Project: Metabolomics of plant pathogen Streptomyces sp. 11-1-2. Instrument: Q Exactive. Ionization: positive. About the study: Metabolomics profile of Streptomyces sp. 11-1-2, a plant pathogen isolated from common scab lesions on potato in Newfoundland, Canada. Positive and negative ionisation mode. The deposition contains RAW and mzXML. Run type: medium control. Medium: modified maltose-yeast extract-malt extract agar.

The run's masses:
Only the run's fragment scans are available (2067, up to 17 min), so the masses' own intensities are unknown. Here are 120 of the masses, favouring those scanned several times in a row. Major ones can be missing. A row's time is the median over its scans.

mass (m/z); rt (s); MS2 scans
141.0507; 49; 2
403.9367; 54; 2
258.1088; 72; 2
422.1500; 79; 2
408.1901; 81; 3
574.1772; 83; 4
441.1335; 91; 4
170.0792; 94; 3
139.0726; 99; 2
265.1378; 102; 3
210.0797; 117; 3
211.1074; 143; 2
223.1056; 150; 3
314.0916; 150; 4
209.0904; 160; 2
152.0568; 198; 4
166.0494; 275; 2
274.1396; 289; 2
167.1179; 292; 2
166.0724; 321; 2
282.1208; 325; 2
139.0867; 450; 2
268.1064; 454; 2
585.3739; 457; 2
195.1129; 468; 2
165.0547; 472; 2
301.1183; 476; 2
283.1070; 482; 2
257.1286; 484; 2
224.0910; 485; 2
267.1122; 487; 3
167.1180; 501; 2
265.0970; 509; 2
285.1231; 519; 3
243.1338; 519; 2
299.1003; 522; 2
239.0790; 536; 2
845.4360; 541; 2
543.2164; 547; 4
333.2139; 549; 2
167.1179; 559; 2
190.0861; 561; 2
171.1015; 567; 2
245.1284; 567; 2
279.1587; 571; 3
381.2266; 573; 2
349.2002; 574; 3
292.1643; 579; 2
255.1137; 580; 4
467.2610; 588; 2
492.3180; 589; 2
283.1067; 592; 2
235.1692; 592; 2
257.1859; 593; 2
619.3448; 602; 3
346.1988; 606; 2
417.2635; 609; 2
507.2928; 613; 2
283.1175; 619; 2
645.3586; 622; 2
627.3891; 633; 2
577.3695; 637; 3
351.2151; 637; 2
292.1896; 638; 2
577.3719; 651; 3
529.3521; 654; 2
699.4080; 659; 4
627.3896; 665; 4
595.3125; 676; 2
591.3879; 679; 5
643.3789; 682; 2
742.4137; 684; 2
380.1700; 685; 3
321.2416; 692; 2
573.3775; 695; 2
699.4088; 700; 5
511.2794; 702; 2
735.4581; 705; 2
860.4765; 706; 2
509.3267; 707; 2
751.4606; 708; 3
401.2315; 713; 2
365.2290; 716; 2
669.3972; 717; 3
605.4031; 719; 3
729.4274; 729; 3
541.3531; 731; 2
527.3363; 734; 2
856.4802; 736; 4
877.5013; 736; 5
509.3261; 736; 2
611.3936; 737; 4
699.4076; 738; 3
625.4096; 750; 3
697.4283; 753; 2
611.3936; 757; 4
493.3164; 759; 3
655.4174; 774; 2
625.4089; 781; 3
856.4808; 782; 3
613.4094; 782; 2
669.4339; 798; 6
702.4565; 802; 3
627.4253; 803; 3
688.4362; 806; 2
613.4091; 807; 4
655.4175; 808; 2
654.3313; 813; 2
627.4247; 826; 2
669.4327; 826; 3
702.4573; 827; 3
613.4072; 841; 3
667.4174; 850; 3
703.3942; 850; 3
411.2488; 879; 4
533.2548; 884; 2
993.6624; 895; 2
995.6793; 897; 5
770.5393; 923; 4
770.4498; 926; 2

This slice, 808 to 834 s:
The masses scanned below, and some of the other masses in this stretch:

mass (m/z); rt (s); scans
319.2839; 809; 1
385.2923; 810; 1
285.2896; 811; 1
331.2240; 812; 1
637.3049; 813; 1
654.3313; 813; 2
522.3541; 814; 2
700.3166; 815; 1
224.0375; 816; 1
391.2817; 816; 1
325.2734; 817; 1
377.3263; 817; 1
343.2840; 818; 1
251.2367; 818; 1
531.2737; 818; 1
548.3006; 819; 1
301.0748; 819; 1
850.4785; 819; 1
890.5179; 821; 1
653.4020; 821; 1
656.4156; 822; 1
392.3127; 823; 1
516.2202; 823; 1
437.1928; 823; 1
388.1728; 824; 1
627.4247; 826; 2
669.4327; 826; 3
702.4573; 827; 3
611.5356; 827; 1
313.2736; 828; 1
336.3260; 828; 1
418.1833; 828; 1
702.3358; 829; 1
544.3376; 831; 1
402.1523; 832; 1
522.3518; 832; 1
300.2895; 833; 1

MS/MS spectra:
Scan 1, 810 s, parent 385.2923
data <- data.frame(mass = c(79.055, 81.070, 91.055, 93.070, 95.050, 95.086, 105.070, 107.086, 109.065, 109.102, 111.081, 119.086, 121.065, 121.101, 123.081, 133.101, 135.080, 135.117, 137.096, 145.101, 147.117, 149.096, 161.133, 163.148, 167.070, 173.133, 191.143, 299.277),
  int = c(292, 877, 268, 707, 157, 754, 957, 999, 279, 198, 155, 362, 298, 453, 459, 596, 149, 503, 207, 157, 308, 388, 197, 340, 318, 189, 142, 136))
By mass alone: 173.133 C13H17+, 163.148 C12H19+, 161.133 C12H17+, 149.096 C10H13O+, 147.117 C11H15+, 145.101 C11H13+, 137.096 C9H13O+, 135.117 C10H15+, 135.080 C9H11O+, 133.101 C10H13+, 123.081 C8H11O+, 121.101 C9H13+, 121.065 C8H9O+, 119.086 C9H11+, 111.081 C7H11O+, 109.102 C8H13+, 109.065 C7H9O+, 107.086 C8H11+, 105.070 C8H9+, 95.086 C7H11+, 93.070 C7H9+, 91.055 C7H7+, 81.070 C6H9+, 79.055 C6H7+.

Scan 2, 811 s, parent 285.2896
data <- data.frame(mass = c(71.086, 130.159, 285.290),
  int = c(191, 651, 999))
Ion C17H37N2O+, likely [M+H]+ of C17H36N2O; structure open. Estimated probability 0.85. Class: Organic carbonic acids and derivatives.
Peak formulas, by exact mass:
285.290: C17H37N2O+ precursor
130.159: C8H20N+
71.086: C5H11+

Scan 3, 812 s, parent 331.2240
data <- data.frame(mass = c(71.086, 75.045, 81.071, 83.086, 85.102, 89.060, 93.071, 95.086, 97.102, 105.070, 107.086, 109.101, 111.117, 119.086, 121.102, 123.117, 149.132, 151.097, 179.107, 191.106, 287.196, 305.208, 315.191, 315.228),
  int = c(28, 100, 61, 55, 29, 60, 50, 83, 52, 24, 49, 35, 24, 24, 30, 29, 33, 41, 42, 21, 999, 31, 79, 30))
Best ion formula, uncertain: C19H32NaO3+. Another ion of the same compound would help confirm this.

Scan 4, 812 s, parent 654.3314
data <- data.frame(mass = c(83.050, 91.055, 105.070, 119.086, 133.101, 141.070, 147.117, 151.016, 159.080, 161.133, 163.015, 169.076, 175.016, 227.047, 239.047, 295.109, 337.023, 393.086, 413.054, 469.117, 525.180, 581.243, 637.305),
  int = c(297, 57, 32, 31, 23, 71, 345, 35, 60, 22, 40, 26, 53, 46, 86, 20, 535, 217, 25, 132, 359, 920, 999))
Tentatively CC(C)(C)c1ccc(OP2(=O)OCC3(CO2)COP(=O)(Oc2ccc(C(C)(C)C)cc2C(C)(C)C)OC3)c(C(C)(C)C)c1 (C33H50O8P2, [M+NH4]+). Estimated probability 0.65. Class: Organic phosphoric acids and derivatives.
Structure candidates for C33H50O8P2 [M+NH4]+, most likely first:
CC(C)(C)c1ccc(OP2(=O)OCC3(CO2)COP(=O)(Oc2ccc(C(C)(C)C)cc2C(C)(C)C)OC3)c(C(C)(C)C)c1: 65%
none of these: 35%
Peak formulas, by exact mass:
637.305: C33H51O8P2+ (loss of NH3)
581.243: C29H43O8P2+ (loss of C4H11N)
525.180: C25H35O8P2+
469.117: C21H27O8P2+
393.086: C15H23O8P2+
337.023: C11H15O8P2+
239.047: C11H12O4P+
227.047: C10H12O4P+
175.016: C6H8O4P+
163.015: C5H8O4P+
159.080: C11H11O+
147.117: C11H15+
141.070: C11H9+
91.055: C7H7+
83.050: C5H7O+

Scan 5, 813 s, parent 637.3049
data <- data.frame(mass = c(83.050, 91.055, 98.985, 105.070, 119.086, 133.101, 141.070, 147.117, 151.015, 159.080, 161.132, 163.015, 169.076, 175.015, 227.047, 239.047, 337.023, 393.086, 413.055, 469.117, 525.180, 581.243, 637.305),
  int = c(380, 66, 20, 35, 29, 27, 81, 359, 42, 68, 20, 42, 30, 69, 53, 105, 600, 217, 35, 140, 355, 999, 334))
Elutes with scan 4, and together they fit one molecule, C33H50O8P2, as [M+NH4]+ there and [M+H]+ here. So this ion is probably C33H51O8P2+.
Structure candidates for C33H50O8P2 [M+H]+, most likely first:
CC(C)(C)c1ccc(OP2(=O)OCC3(CO2)COP(=O)(Oc2ccc(C(C)(C)C)cc2C(C)(C)C)OC3)c(C(C)(C)C)c1: 49%
none of these: 51%
Peak formulas, by exact mass:
637.305: C33H51O8P2+ precursor
581.243: C29H43O8P2+ (loss of C4H8)
525.180: C25H35O8P2+
469.117: C21H27O8P2+
393.086: C15H23O8P2+
337.023: C11H15O8P2+
239.047: C11H12O4P+
227.047: C10H12O4P+
175.015: C6H8O4P+
163.015: C5H8O4P+
159.080: C11H11O+
151.015: C4H8O4P+
147.117: C11H15+
141.070: C11H9+
91.055: C7H7+
83.050: C5H7O+

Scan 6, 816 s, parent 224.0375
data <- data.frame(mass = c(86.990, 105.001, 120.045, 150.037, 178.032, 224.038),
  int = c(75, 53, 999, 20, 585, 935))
Likely Dihydroaeruginoic acid, O=C(O)C1CSC(c2ccccc2O)=N1 or a close isomer (C10H9NO3S, [M+H]+). Estimated probability 0.75. Class: Carboxylic acids and derivatives.
Structure candidates for C10H9NO3S [M+H]+, most likely first:
Dihydroaeruginoic acid, O=C(O)C1CSC(c2ccccc2O)=N1: 47%
none of these: 53%
Peak formulas, by exact mass:
224.038: C10H10NO3S+ precursor
178.032: C9H8NOS+ (loss of CH2O2)
120.045: C7H6NO+
105.001: C3H5O2S+
86.990: C3H3OS+

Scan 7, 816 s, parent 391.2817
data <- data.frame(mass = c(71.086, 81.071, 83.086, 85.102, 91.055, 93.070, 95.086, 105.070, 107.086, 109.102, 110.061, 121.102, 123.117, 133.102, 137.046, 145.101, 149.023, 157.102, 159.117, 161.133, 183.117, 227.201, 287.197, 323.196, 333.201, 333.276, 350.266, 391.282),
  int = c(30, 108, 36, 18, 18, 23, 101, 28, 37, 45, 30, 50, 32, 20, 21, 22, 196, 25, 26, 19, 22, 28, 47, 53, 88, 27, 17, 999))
Best ion formula, uncertain: C22H40NaO4+. Estimated probability 0.58.
Peak formulas, by exact mass:
391.282: C22H40NaO4+ precursor
333.276: C20H38NaO2+ (loss of C2H2O2)
227.201: C14H27O2+
183.117: C14H15+
161.133: C12H17+
159.117: C12H15+
157.102: C12H13+
145.101: C11H13+
133.102: C10H13+
123.117: C9H15+
121.102: C9H13+
109.102: C8H13+
107.086: C8H11+
105.070: C8H9+
95.086: C7H11+
93.070: C7H9+
91.055: C7H7+
85.102: C6H13+
83.086: C6H11+
81.071: C6H9+
71.086: C5H11+

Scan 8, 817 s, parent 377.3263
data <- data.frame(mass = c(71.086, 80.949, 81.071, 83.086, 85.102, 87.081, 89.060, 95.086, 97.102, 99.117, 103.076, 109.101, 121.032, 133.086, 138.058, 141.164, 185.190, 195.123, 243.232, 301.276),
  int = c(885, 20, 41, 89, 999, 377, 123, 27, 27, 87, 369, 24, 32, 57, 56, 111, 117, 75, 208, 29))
By mass alone: 141.164 C10H21+, 133.086 C6H13O3+, 103.076 C5H11O2+, 99.117 C7H15+, 89.060 C4H9O2+, 87.081 C5H11O+, 85.102 C6H13+, 83.086 C6H11+.

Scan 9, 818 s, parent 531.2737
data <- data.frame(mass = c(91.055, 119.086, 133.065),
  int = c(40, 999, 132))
Tentative formulas, best first: C33H39O6+, score 0.82; C25H43N2O8S+, score 0.10. If C33H39O6+: peaks explained: 133.065 C9H9O+, 119.086 C9H11+.

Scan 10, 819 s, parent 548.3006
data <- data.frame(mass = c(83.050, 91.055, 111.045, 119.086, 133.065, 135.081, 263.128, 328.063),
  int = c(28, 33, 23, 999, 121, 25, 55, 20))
Tentative formulas, best first: C33H42NO6+, score 0.80. If C33H42NO6+: assigned product ions: 263.128 C15H19O4+, 133.065 C9H9O+, 119.086 C9H11+.

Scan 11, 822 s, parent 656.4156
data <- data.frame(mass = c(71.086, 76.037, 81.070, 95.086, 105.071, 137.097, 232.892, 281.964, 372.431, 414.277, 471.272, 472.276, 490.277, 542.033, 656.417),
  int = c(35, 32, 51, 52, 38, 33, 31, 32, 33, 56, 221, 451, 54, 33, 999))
By mass alone: 137.097 C9H13O+, 105.071 C8H9+, 95.086 C7H11+, 81.070 C6H9+, 71.086 C5H11+.

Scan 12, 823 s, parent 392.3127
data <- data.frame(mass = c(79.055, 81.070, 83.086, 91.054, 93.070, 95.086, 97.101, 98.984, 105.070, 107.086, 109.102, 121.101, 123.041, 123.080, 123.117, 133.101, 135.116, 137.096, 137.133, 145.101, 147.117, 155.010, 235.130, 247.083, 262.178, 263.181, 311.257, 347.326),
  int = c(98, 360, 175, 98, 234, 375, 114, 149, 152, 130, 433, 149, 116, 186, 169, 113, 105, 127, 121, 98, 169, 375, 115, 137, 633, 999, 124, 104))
By mass alone: 147.117 C11H15+, 145.101 C11H13+, 137.133 C10H17+, 137.096 C9H13O+, 133.101 C10H13+, 123.117 C9H15+, 123.080 C8H11O+, 121.101 C9H13+, 109.102 C8H13+, 107.086 C8H11+, 105.070 C8H9+, 97.101 C7H13+, 95.086 C7H11+, 93.070 C7H9+, 91.054 C7H7+, 83.086 C6H11+, 81.070 C6H9+, 79.055 C6H7+.

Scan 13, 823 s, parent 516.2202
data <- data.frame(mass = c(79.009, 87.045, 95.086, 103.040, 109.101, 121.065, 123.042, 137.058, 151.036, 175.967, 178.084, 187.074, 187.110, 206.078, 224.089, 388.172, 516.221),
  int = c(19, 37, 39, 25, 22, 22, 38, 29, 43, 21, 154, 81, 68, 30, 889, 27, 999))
Best ion formula, uncertain: C25H35NNaO9+. Estimated probability 0.63.
Peak formulas, by exact mass:
516.221: C25H35NNaO9+ precursor
224.089: C9H15NNaO4+
187.110: C11H16NaO+
187.074: C10H12NaO2+
178.084: C8H13NNaO2+
151.036: C6H8NaO3+
123.042: C5H8NaO2+
95.086: C7H11+
87.045: C4H7O2+

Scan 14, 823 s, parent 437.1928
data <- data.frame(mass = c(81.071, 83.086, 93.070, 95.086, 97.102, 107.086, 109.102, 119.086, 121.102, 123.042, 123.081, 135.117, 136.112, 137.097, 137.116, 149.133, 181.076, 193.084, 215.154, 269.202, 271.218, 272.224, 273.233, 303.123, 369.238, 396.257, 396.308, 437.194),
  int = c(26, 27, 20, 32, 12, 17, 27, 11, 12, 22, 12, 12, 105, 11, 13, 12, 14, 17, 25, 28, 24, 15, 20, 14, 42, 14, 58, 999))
By mass alone: 149.133 C11H17+, 136.112 C9H14N+, 135.117 C10H15+, 123.081 C8H11O+, 121.102 C9H13+, 119.086 C9H11+, 109.102 C8H13+, 107.086 C8H11+, 95.086 C7H11+, 93.070 C7H9+.

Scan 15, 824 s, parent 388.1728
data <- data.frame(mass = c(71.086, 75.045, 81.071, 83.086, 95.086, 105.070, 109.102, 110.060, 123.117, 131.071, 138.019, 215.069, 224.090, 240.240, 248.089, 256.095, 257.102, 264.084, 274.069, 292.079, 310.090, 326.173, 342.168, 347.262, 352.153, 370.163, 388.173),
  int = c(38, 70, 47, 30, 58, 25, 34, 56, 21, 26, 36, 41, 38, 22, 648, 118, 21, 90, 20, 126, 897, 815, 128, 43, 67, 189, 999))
Ion formula C19H27NNaO6+; adduct and structure open. Estimated probability 0.97.
Peak formulas, by exact mass:
388.173: C19H27NNaO6+ precursor
370.163: C19H25NNaO5+ (loss of H2O)
342.168: C18H25NNaO4+ (loss of CH2O2)
326.173: C18H25NNaO3+ (loss of CH2O3)
292.079: C12H15NNaO6+ (loss of C7H12)
256.095: C13H15NNaO3+
248.089: C11H15NNaO4+
224.090: C9H15NNaO4+
215.069: C11H12NaO3+
138.019: C6H4NO3+
110.060: C6H8NO+
95.086: C7H11+
81.071: C6H9+
75.045: C3H7O2+
71.086: C5H11+

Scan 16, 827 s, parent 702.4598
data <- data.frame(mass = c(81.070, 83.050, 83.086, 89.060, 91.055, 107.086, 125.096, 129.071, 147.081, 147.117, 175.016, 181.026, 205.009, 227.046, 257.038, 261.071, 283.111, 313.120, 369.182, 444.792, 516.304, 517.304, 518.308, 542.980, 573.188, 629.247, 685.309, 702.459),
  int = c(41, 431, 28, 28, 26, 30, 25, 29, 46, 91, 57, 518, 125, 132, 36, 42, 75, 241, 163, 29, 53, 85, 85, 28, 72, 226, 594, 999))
By mass alone: 147.117 C11H15+, 107.086 C8H11+, 83.050 C5H7O+, 81.070 C6H9+.

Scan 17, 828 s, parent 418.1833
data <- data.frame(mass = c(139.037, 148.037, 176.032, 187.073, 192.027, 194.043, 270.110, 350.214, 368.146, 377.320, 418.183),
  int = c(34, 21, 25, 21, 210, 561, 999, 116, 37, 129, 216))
Ion C20H29NNaO7+, likely [M+Na]+ of C20H29NO7; structure open. Estimated probability 0.84.
Peak formulas, by exact mass:
418.183: C20H29NNaO7+ precursor
270.110: C14H17NNaO3+
194.043: C7H9NNaO4+
192.027: C7H7NNaO4+

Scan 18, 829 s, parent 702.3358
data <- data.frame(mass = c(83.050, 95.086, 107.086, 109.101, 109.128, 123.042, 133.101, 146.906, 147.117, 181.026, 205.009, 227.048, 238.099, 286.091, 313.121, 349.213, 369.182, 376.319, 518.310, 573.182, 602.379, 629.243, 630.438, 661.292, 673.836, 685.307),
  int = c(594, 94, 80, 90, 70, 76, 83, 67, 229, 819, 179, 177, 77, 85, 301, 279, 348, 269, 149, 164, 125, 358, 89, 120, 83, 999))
By mass alone: 147.117 C11H15+, 133.101 C10H13+, 109.101 C8H13+, 107.086 C8H11+, 95.086 C7H11+, 83.050 C5H7O+.

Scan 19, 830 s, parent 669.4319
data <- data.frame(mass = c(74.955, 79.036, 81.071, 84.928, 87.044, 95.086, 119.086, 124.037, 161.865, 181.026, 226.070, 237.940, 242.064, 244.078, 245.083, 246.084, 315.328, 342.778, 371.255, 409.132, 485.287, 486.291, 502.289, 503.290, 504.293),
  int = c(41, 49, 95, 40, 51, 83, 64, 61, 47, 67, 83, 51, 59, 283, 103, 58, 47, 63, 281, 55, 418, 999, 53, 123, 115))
By mass alone: 95.086 C7H11+, 87.044 C4H7O2+, 81.071 C6H9+.

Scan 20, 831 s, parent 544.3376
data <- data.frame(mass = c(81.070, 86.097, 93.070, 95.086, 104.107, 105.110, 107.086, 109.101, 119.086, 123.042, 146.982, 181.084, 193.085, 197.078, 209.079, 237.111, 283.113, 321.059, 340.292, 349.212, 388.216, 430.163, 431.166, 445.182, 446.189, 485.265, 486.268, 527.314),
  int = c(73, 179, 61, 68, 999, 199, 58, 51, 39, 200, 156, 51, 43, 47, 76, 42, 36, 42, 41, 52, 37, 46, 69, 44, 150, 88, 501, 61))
Ion C26H52NNaO7P+, likely [M+Na]+ of C26H52NO7P; structure open. Estimated probability 0.93. Class: Glycerophospholipids.
Peak formulas, by exact mass:
485.265: C23H43NaO7P+ (loss of C3H9N)
349.212: C15H35NaO5P+
237.111: C11H18NaO4+
209.079: C9H14NaO4+
197.078: C8H14NaO4+
181.084: C8H14NaO3+
146.982: C2H5NaO4P+
123.042: C5H8NaO2+
109.101: C8H13+
107.086: C8H11+
104.107: C5H14NO+
95.086: C7H11+
93.070: C7H9+
86.097: C5H12N+
81.070: C6H9+

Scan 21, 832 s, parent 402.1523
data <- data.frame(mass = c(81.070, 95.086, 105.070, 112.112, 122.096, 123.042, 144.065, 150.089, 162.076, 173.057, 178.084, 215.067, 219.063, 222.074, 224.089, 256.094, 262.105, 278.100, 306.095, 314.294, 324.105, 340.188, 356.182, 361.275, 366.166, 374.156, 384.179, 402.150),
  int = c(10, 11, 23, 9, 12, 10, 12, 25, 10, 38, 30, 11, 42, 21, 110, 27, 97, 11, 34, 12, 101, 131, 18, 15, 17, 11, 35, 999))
Losses from the precursor: C6H6 to 324.105, C6H10O4 to 256.094. By mass alone: 144.065 C6H10NO3+, 122.096 C8H12N+, 112.112 C7H14N+, 105.070 C8H9+, 95.086 C7H11+, 81.070 C6H9+.

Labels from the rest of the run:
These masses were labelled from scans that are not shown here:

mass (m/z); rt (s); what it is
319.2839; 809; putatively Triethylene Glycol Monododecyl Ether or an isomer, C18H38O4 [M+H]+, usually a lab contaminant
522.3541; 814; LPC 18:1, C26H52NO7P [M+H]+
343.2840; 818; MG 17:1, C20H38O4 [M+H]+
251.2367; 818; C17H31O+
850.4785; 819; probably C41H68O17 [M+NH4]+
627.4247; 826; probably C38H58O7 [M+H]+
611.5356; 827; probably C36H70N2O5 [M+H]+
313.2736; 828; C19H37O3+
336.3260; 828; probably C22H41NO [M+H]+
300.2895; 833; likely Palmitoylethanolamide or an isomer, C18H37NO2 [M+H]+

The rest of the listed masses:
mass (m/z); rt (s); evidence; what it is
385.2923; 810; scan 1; unknown
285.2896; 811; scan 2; probably C17H36N2O [M+H]+
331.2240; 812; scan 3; tentatively C19H32NaO3+
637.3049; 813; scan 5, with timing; probably [M+H]+ of the molecule that gives 654.3313 (C33H50O8P2), usually a lab contaminant
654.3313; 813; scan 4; tentatively CC(C)(C)c1ccc(OP2(=O)OCC3(CO2)COP(=O)(Oc2ccc(C(C)(C)C)cc2C(C)(C)C)OC3)c(C(C)(C)C)c1, C33H50O8P2 [M+NH4]+, usually a lab contaminant
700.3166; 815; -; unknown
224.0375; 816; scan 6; likely Dihydroaeruginoic acid or an isomer, C10H9NO3S [M+H]+
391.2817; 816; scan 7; tentatively C22H40NaO4+
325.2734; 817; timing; probably [M+H-H2O]+ of the molecule that gives 343.2840 (MG 17:1)
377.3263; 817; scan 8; unknown
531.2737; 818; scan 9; unknown
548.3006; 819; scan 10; unknown
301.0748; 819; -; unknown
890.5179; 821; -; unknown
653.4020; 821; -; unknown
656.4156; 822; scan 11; unknown
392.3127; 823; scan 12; unknown
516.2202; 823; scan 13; tentatively C25H35NNaO9+
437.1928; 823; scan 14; unknown
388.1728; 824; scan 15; C19H27NNaO6+
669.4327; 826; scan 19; unknown
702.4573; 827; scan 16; unknown
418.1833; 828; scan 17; probably C20H29NO7 [M+Na]+
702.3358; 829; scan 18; unknown
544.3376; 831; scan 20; probably C26H52NO7P [M+Na]+
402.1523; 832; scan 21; unknown
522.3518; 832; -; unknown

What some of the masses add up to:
- At 813 s, 2 masses probably come from one molecule, tentatively CC(C)(C)c1ccc(OP2(=O)OCC3(CO2)COP(=O)(Oc2ccc(C(C)(C)C)cc2C(C)(C)C)OC3)c(C(C)(C)C)c1 (C33H50O8P2), usually a lab contaminant: 654.3313 [M+NH4]+ and 637.3049 [M+H]+.
- At 818 s, 2 masses probably come from one molecule, MG 17:1 (C20H38O4): 343.2840 [M+H]+ and 325.2734 [M+H-H2O]+.